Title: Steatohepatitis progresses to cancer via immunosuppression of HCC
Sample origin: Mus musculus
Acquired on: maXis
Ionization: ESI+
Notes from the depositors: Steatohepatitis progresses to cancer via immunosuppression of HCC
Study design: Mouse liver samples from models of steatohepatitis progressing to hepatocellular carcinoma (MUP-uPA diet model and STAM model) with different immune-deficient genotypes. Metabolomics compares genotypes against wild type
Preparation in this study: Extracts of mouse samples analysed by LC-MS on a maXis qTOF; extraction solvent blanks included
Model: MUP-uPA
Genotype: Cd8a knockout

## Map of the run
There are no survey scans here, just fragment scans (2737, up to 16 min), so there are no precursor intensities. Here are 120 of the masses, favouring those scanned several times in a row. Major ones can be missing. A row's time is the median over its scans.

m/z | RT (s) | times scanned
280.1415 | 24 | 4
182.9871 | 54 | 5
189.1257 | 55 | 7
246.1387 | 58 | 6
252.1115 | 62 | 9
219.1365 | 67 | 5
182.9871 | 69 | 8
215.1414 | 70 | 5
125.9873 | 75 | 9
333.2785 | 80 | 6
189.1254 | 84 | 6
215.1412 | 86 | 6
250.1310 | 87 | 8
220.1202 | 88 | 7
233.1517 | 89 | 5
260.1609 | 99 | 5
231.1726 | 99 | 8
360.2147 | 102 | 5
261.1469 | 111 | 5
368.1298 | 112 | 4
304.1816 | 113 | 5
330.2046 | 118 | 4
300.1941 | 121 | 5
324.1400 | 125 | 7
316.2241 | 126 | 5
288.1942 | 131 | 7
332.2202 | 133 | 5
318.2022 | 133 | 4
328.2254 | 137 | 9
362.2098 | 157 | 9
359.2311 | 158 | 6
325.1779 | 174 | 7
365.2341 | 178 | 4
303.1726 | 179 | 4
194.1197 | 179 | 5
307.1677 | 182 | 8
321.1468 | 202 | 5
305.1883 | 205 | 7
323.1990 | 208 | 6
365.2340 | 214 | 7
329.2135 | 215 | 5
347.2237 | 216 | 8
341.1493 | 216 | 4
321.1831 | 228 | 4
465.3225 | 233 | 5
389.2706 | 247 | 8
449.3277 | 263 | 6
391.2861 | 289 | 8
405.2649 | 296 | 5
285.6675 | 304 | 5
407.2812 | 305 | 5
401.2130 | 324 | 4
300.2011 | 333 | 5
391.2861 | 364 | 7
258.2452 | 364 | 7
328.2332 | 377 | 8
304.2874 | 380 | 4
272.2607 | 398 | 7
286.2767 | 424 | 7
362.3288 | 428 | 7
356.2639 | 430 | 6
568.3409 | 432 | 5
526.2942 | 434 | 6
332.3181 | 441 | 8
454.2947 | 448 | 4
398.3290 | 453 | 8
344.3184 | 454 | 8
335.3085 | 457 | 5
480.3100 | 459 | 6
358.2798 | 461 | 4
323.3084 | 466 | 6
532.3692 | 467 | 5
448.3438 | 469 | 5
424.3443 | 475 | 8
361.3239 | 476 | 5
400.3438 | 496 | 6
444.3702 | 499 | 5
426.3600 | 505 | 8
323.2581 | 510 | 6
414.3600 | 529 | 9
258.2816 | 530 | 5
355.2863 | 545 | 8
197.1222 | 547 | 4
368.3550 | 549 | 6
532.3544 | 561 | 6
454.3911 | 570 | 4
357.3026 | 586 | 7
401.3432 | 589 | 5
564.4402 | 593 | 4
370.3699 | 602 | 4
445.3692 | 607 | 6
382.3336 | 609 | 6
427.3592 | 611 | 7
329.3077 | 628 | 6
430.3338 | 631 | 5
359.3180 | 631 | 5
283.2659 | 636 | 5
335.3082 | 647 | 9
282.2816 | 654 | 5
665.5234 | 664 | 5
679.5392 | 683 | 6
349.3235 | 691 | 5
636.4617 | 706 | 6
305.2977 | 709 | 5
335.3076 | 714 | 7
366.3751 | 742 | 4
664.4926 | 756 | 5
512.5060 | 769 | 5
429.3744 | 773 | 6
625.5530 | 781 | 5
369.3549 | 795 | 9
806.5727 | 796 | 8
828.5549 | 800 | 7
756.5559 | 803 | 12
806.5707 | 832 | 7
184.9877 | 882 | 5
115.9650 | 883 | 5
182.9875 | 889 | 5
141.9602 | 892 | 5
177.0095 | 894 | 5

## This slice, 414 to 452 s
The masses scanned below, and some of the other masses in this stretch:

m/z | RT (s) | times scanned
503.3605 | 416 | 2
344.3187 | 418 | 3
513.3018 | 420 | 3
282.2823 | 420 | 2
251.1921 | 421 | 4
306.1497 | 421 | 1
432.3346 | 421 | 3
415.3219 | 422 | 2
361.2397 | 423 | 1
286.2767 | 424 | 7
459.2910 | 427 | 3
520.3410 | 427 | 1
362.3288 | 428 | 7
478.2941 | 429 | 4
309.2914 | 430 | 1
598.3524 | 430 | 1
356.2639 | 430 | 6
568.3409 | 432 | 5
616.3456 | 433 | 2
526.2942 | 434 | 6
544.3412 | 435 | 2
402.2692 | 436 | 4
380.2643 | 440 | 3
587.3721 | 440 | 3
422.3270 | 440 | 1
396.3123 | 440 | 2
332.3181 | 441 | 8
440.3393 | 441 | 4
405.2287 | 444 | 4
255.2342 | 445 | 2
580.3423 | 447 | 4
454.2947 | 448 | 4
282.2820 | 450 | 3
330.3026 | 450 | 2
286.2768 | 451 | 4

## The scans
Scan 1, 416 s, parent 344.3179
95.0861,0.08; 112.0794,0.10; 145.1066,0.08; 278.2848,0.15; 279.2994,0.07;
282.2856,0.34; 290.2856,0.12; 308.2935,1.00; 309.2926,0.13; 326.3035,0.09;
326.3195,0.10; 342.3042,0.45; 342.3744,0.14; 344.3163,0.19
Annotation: Best ion formula, uncertain: C20H42NO3+.

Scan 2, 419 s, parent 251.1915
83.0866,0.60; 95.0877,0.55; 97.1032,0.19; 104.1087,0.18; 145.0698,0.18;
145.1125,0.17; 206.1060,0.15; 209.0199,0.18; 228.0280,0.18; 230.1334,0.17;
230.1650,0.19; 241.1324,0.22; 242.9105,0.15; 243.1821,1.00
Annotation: Fragments with one fitting formula: 104.1087 C5H14NO+. Formula: undetermined. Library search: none.

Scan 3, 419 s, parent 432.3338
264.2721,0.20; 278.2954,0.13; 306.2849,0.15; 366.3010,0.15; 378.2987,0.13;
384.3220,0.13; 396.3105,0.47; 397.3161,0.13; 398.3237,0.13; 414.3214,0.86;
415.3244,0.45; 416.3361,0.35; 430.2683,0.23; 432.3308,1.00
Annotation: Best ion formula, uncertain: C23H46NO6+.
Peak formulas, by exact mass:
- 264.2721: C18H34N+ (C5H12O6 lost)
- 306.2849: C20H36NO+
- 366.3010: C22H40NO3+
- 396.3105: C23H42NO4+ (2 H2O lost)
- 414.3214: C23H44NO5+ (H2O lost)
- 432.3308: C23H46NO6+ (precursor)

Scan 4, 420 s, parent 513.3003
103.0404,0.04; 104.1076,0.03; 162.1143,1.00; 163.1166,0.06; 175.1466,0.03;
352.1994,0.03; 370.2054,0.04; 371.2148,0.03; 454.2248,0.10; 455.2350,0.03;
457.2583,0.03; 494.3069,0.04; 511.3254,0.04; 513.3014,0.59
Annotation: Ranked ion formulas (unconfirmed): C26H45N2O6S+ 0.11. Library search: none.

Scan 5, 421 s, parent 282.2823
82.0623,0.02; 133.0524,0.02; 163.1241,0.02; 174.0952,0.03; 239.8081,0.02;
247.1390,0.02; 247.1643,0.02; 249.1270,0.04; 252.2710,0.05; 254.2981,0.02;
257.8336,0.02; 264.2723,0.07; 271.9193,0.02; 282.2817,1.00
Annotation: Best ion formula, uncertain: C18H36NO+.

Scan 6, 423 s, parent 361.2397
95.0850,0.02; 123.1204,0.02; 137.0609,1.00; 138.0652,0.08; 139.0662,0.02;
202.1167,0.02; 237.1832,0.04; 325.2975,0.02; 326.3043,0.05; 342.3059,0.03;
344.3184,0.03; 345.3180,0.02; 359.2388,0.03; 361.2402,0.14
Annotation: C22H33O4+; most likely C22H32O4 as [M+H]+. No structure assigned. A better scan would help confirm this.
Peak formulas, by exact mass:
- 137.0609: C8H9O2+
- 361.2402: C22H33O4+ (precursor)

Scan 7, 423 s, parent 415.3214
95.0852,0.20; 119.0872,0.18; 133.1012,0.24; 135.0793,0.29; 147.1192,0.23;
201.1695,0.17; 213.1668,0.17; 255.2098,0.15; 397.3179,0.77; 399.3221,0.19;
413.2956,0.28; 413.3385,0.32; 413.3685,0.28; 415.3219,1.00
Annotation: The ion is C27H43O3+.

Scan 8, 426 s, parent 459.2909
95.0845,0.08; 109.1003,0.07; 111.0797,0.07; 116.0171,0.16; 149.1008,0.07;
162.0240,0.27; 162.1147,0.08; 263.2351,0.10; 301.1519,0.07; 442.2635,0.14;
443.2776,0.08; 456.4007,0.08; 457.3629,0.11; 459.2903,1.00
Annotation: Best ion formula, uncertain: C22H45NaO6P+. This ion alone may not settle the call.

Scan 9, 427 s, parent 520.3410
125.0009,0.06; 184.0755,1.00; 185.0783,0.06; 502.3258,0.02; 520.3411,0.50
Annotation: Tentatively the lipid LPC 18:2 (C26H50NO7P, [M+H]+).
Peak formulas, by exact mass:
- 125.0009: C2H6O4P+
- 520.3411: C26H51NO7P+ (precursor)

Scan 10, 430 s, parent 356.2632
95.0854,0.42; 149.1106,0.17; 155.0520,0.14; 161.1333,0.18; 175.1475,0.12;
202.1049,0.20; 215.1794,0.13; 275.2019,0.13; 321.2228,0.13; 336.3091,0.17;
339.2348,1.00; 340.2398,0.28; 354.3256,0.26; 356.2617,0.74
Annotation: Neutral losses: NH3 to 339.2348. Ranked ion formulas (unconfirmed): C20H38NO2S+ 0.33; C23H34NO2+ 0.27. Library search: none.

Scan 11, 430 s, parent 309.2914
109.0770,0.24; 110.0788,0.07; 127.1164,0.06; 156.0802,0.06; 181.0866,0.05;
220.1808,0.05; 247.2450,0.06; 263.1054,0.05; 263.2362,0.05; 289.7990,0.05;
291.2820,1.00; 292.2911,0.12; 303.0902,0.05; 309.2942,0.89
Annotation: C19H37N2O+; most likely C19H36N2O as [M+H]+. No structure assigned.
Peak formulas, by exact mass:
- 109.0770: C6H9N2+
- 247.2450: C18H31+ (CH6N2O lost)
- 263.2362: C18H31O+ (CH6N2 lost)
- 291.2820: C19H35N2+ (H2O lost)
- 309.2942: C19H37N2O+ (precursor)

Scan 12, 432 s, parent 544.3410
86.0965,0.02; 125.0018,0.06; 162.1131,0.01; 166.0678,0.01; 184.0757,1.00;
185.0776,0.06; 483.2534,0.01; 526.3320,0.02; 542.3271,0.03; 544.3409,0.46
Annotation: Tentatively the lipid LPC 20:4 (C28H50NO7P, [M+H]+).
Peak formulas, by exact mass:
- 125.0018: C2H6O4P+
- 544.3409: C28H51NO7P+ (precursor)

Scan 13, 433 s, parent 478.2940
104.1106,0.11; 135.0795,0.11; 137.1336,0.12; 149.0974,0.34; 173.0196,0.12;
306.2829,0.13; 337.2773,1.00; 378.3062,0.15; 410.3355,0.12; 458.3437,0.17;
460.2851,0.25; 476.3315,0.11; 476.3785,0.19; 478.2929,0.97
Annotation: Best ion formula, uncertain: C23H45NO7P+. Likely class: Glycerophospholipids.
Peak formulas, by exact mass:
- 137.1336: C10H17+
- 149.0974: C10H13O+
- 306.2829: C20H36NO+ (C3H9O6P lost)
- 337.2773: C21H37O3+ (C2H8NO4P lost)
- 378.3062: C23H40NO3+
- 460.2851: C23H43NO6P+ (H2O lost)
- 478.2929: C23H45NO7P+ (precursor)

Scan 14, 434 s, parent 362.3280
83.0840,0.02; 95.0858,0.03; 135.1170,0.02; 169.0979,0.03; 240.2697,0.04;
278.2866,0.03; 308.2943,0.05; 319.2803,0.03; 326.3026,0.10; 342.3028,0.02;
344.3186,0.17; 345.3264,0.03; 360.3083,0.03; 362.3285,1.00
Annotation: Best ion formula, uncertain: C20H44NO4+.
Peak formulas, by exact mass:
- 95.0858: C7H11+
- 135.1170: C10H15+
- 240.2697: C16H34N+ (C4H10O4 lost)
- 278.2866: C19H36N+
- 308.2943: C20H38NO+ (3 H2O lost)
- 344.3186: C20H42NO3+ (H2O lost)
- 362.3285: C20H44NO4+ (precursor)

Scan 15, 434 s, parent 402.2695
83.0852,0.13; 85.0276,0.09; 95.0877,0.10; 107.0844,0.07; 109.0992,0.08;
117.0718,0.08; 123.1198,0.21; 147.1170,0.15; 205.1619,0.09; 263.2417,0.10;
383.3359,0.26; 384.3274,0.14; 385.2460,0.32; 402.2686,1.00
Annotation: Neutral losses: NH3 to 385.2460. Fragments with one fitting formula: 95.0877 C7H11+, 83.0852 C6H11+. Formula: undetermined. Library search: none.

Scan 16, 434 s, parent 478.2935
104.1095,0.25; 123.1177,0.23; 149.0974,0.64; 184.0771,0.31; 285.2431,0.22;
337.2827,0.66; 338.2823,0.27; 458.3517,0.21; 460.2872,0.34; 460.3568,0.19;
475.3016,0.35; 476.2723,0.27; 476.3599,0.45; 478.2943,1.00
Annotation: The ion is C23H45NO7P+. Likely class: Glycerophospholipids. A better scan would help confirm this.
Peak formulas, by exact mass:
- 104.1095: C5H14NO+
- 123.1177: C9H15+
- 149.0974: C10H13O+
- 184.0771: C12H10NO+
- 285.2431: C17H33O3+ (C6H12NO4P lost)
- 338.2823: C17H41NO3P+ (C6H4O4 lost)
- 460.2872: C23H43NO6P+ (H2O lost)
- 478.2943: C23H45NO7P+ (precursor)

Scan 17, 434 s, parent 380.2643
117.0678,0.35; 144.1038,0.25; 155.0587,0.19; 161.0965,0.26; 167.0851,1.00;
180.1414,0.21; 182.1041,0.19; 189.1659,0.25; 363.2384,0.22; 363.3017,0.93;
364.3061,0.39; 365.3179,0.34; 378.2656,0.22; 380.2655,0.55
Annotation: Neutral losses: NH3 to 363.2384. Formula: undetermined. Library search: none.

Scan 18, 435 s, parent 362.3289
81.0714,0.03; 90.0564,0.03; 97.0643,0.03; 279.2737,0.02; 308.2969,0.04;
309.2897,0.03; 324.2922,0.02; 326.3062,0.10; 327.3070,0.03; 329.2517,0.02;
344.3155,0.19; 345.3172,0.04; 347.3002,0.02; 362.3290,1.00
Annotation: Best ion formula, uncertain: C20H44NO4+.
Peak formulas, by exact mass:
- 81.0714: C6H9+
- 90.0564: C3H8NO2+
- 97.0643: C6H9O+
- 279.2737: C19H35O+
- 308.2969: C20H38NO+ (3 H2O lost)
- 326.3062: C20H40NO2+ (2 H2O lost)
- 344.3155: C20H42NO3+ (H2O lost)
- 362.3290: C20H44NO4+ (precursor)

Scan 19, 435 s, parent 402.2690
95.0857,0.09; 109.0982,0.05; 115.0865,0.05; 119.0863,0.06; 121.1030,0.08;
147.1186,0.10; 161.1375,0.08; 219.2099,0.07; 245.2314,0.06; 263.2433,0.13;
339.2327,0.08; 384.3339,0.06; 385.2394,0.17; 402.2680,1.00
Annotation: Fragments with one fitting formula: 121.1030 C9H13+, 115.0865 C5H11N2O+. Formula: undetermined. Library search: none.

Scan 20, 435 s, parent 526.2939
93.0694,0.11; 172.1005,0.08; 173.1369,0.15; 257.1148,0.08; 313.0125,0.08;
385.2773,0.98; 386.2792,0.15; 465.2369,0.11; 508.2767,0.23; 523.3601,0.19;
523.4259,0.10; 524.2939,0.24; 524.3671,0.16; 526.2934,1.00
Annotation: Best ion formula, uncertain: C27H45NO7P+.

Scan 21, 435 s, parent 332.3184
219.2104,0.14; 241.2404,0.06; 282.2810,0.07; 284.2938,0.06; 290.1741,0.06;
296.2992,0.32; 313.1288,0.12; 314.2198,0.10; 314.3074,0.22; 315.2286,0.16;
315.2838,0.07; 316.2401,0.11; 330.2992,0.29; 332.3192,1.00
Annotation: Best ion formula, uncertain: C19H42NO3+.

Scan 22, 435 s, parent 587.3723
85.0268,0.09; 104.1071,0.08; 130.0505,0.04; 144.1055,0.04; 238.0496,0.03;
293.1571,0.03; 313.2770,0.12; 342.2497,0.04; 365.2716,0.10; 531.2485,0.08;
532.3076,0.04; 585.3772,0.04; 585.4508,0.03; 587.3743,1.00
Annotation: Fragments with one fitting formula: 104.1071 C5H14NO+. Formula: undetermined. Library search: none.

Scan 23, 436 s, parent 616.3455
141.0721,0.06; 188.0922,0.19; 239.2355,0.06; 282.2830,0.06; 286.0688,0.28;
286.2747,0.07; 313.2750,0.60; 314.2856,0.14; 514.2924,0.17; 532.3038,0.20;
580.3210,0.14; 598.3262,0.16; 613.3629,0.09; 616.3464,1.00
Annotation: C27H55NO12P+; most likely C27H54NO12P as [M+H]+. No structure assigned. Likely class: Glycerophospholipids. A better scan would help confirm this.
Structure candidates for C27H54NO12P [M+H]+, most likely first:
- 0.28 CCCCCCCCCCCCCCCC(=O)OCC(O)COP(=O)(O)OCCNCC1(O)OCC(O)C(O)C1O
- 0.09 CCCCCCCCCCCCCCCC(=O)OC(CO)COP(=O)(O)OCCNCC1(O)OCC(O)C(O)C1O
- 0.63 something else
Peak formulas, by exact mass:
- 141.0721: C11H9+
- 188.0922: C8H14NO4+
- 282.2830: C18H36NO+
- 286.2747: C17H36NO2+
- 313.2750: C19H37O3+
- 314.2856: C22H36N+
- 532.3038: C26H47NO8P+
- 616.3464: C27H55NO12P+ (precursor)

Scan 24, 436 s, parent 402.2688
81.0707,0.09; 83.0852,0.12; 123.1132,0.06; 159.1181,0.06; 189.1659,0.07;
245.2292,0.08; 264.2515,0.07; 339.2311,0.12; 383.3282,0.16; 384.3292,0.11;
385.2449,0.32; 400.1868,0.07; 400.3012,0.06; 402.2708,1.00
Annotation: Neutral losses: NH3 to 385.2449. Fragments with one fitting formula: 83.0852 C6H11+. Formula: undetermined. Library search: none.

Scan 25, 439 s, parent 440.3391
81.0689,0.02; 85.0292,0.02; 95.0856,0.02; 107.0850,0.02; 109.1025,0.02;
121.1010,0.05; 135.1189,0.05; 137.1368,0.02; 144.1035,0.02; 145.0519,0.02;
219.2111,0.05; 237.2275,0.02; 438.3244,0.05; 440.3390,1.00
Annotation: Best ion formula, uncertain: C25H46NO5+.
Peak formulas, by exact mass:
- 81.0689: C6H9+
- 85.0292: C4H5O2+
- 95.0856: C7H11+
- 107.0850: C8H11+
- 109.1025: C8H13+
- 121.1010: C9H13+
- 135.1189: C10H15+
- 144.1035: C7H14NO2+
- 145.0519: C6H9O4+
- 219.2111: C16H27+
- 440.3390: C25H46NO5+ (precursor)

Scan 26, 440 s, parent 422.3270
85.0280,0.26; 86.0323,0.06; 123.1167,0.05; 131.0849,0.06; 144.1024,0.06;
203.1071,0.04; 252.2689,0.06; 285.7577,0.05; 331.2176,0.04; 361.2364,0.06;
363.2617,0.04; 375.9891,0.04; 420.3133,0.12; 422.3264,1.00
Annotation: Best ion formula, uncertain: C25H44NO4+. A better scan would help confirm this.

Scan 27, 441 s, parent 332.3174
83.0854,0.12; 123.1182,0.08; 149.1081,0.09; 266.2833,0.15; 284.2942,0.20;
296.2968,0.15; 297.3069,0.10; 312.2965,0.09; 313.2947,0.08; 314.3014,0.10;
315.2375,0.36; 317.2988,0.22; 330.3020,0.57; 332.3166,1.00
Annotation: Best ion formula, uncertain: C19H42NO3+.

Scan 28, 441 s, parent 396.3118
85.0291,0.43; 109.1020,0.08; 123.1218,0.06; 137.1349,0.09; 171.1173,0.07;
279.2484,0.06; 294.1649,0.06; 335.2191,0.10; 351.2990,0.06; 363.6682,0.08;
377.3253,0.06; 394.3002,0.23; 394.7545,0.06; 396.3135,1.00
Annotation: Best ion formula, uncertain: C23H42NO4+.
Peak formulas, by exact mass:
- 85.0291: C4H5O2+
- 109.1020: C8H13+
- 137.1349: C10H17+
- 171.1173: C13H15+
- 396.3135: C23H42NO4+ (precursor)

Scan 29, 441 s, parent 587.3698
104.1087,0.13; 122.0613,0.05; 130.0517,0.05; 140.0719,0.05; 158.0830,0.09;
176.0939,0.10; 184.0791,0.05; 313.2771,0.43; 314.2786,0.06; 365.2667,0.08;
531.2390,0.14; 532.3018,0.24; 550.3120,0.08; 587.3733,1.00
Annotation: Fragments with one fitting formula: 104.1087 C5H14NO+. Formula: undetermined. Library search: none.

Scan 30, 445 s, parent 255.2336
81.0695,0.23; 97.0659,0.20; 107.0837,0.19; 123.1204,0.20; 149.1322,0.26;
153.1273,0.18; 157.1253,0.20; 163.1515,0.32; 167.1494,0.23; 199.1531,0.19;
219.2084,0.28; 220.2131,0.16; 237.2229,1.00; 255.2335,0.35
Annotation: The ion is C16H31O2+.

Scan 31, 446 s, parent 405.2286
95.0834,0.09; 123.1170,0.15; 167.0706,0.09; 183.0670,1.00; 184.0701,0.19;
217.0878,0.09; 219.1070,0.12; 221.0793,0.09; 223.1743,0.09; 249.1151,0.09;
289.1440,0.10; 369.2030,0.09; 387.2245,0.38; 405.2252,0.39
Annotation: Best ion formula, uncertain: C23H33O6+.
Peak formulas, by exact mass:
- 123.1170: C9H15+
- 167.0706: C9H11O3+
- 183.0670: C9H11O4+
- 217.0878: C13H13O3+ (C10H20O3 lost)
- 249.1151: C14H17O4+ (C9H16O2 lost)
- 289.1440: C17H21O4+ (C6H12O2 lost)

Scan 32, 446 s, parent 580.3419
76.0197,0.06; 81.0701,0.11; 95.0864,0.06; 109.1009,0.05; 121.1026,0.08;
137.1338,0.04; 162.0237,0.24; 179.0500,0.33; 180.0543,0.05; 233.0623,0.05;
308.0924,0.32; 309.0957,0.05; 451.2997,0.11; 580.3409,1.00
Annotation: [M+H]+ of C30H49N3O6S; a weak lead is CC(C)=CCCC(C)=CCCC(C)=CCCC(C)=CCSCC(NC(=O)CCC(N)C(=O)O)C(=O)NCC(=O)O or something close to it. Likely class: Carboxylic acids and derivatives.
Peak formulas, by exact mass:
- 81.0701: C6H9+
- 95.0864: C7H11+
- 109.1009: C8H13+
- 121.1026: C9H13+
- 137.1338: C10H17+
- 162.0237: C5H8NO3S+
- 580.3409: C30H50N3O6S+ (precursor)

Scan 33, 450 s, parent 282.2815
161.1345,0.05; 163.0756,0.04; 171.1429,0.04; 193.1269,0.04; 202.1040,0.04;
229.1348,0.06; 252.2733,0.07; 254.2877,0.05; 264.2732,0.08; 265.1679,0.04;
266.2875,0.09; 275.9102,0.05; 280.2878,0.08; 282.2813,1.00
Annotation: Best ion formula, uncertain: C18H36NO+.

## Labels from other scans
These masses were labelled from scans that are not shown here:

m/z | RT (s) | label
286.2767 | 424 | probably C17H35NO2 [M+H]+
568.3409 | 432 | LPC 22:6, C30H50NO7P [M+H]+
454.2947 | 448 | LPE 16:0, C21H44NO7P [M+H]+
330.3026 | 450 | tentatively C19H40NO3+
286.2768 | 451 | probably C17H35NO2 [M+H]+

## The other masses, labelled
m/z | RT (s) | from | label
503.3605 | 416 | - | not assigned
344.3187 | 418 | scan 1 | tentatively C20H42NO3+
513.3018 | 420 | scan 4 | not assigned
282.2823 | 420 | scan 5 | tentatively C18H36NO+
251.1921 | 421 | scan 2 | not assigned
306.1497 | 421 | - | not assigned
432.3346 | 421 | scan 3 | tentatively C23H46NO6+
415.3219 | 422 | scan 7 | probably C27H43O3+
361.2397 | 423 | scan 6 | probably C22H32O4 [M+H]+
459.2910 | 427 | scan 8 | tentatively C22H45NaO6P+
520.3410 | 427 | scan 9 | tentatively LPC 18:2, C26H50NO7P [M+H]+
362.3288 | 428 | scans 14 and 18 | tentatively C20H44NO4+
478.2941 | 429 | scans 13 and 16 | tentatively C23H45NO7P+
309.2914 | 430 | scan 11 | probably C19H36N2O [M+H]+
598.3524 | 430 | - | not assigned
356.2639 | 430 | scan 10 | not assigned
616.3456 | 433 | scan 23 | probably C27H54NO12P [M+H]+
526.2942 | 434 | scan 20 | tentatively C27H45NO7P+
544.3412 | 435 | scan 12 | tentatively LPC 20:4, C28H50NO7P [M+H]+
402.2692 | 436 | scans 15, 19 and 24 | not assigned
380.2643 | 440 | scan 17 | not assigned
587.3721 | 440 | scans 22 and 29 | not assigned
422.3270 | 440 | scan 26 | tentatively C25H44NO4+
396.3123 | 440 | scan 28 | tentatively C23H42NO4+
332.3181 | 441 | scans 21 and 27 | tentatively C19H42NO3+
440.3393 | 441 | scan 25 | tentatively C25H46NO5+
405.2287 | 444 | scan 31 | tentatively C23H33O6+
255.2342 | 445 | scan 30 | probably C16H31O2+
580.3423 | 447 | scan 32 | tentatively CC(C)=CCCC(C)=CCCC(C)=CCCC(C)=CCSCC(NC(=O)CCC(N)C(=O)O)C(=O)NCC(=O)O or an isomer, C30H49N3O6S [M+H]+
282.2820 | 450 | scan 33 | tentatively C18H36NO+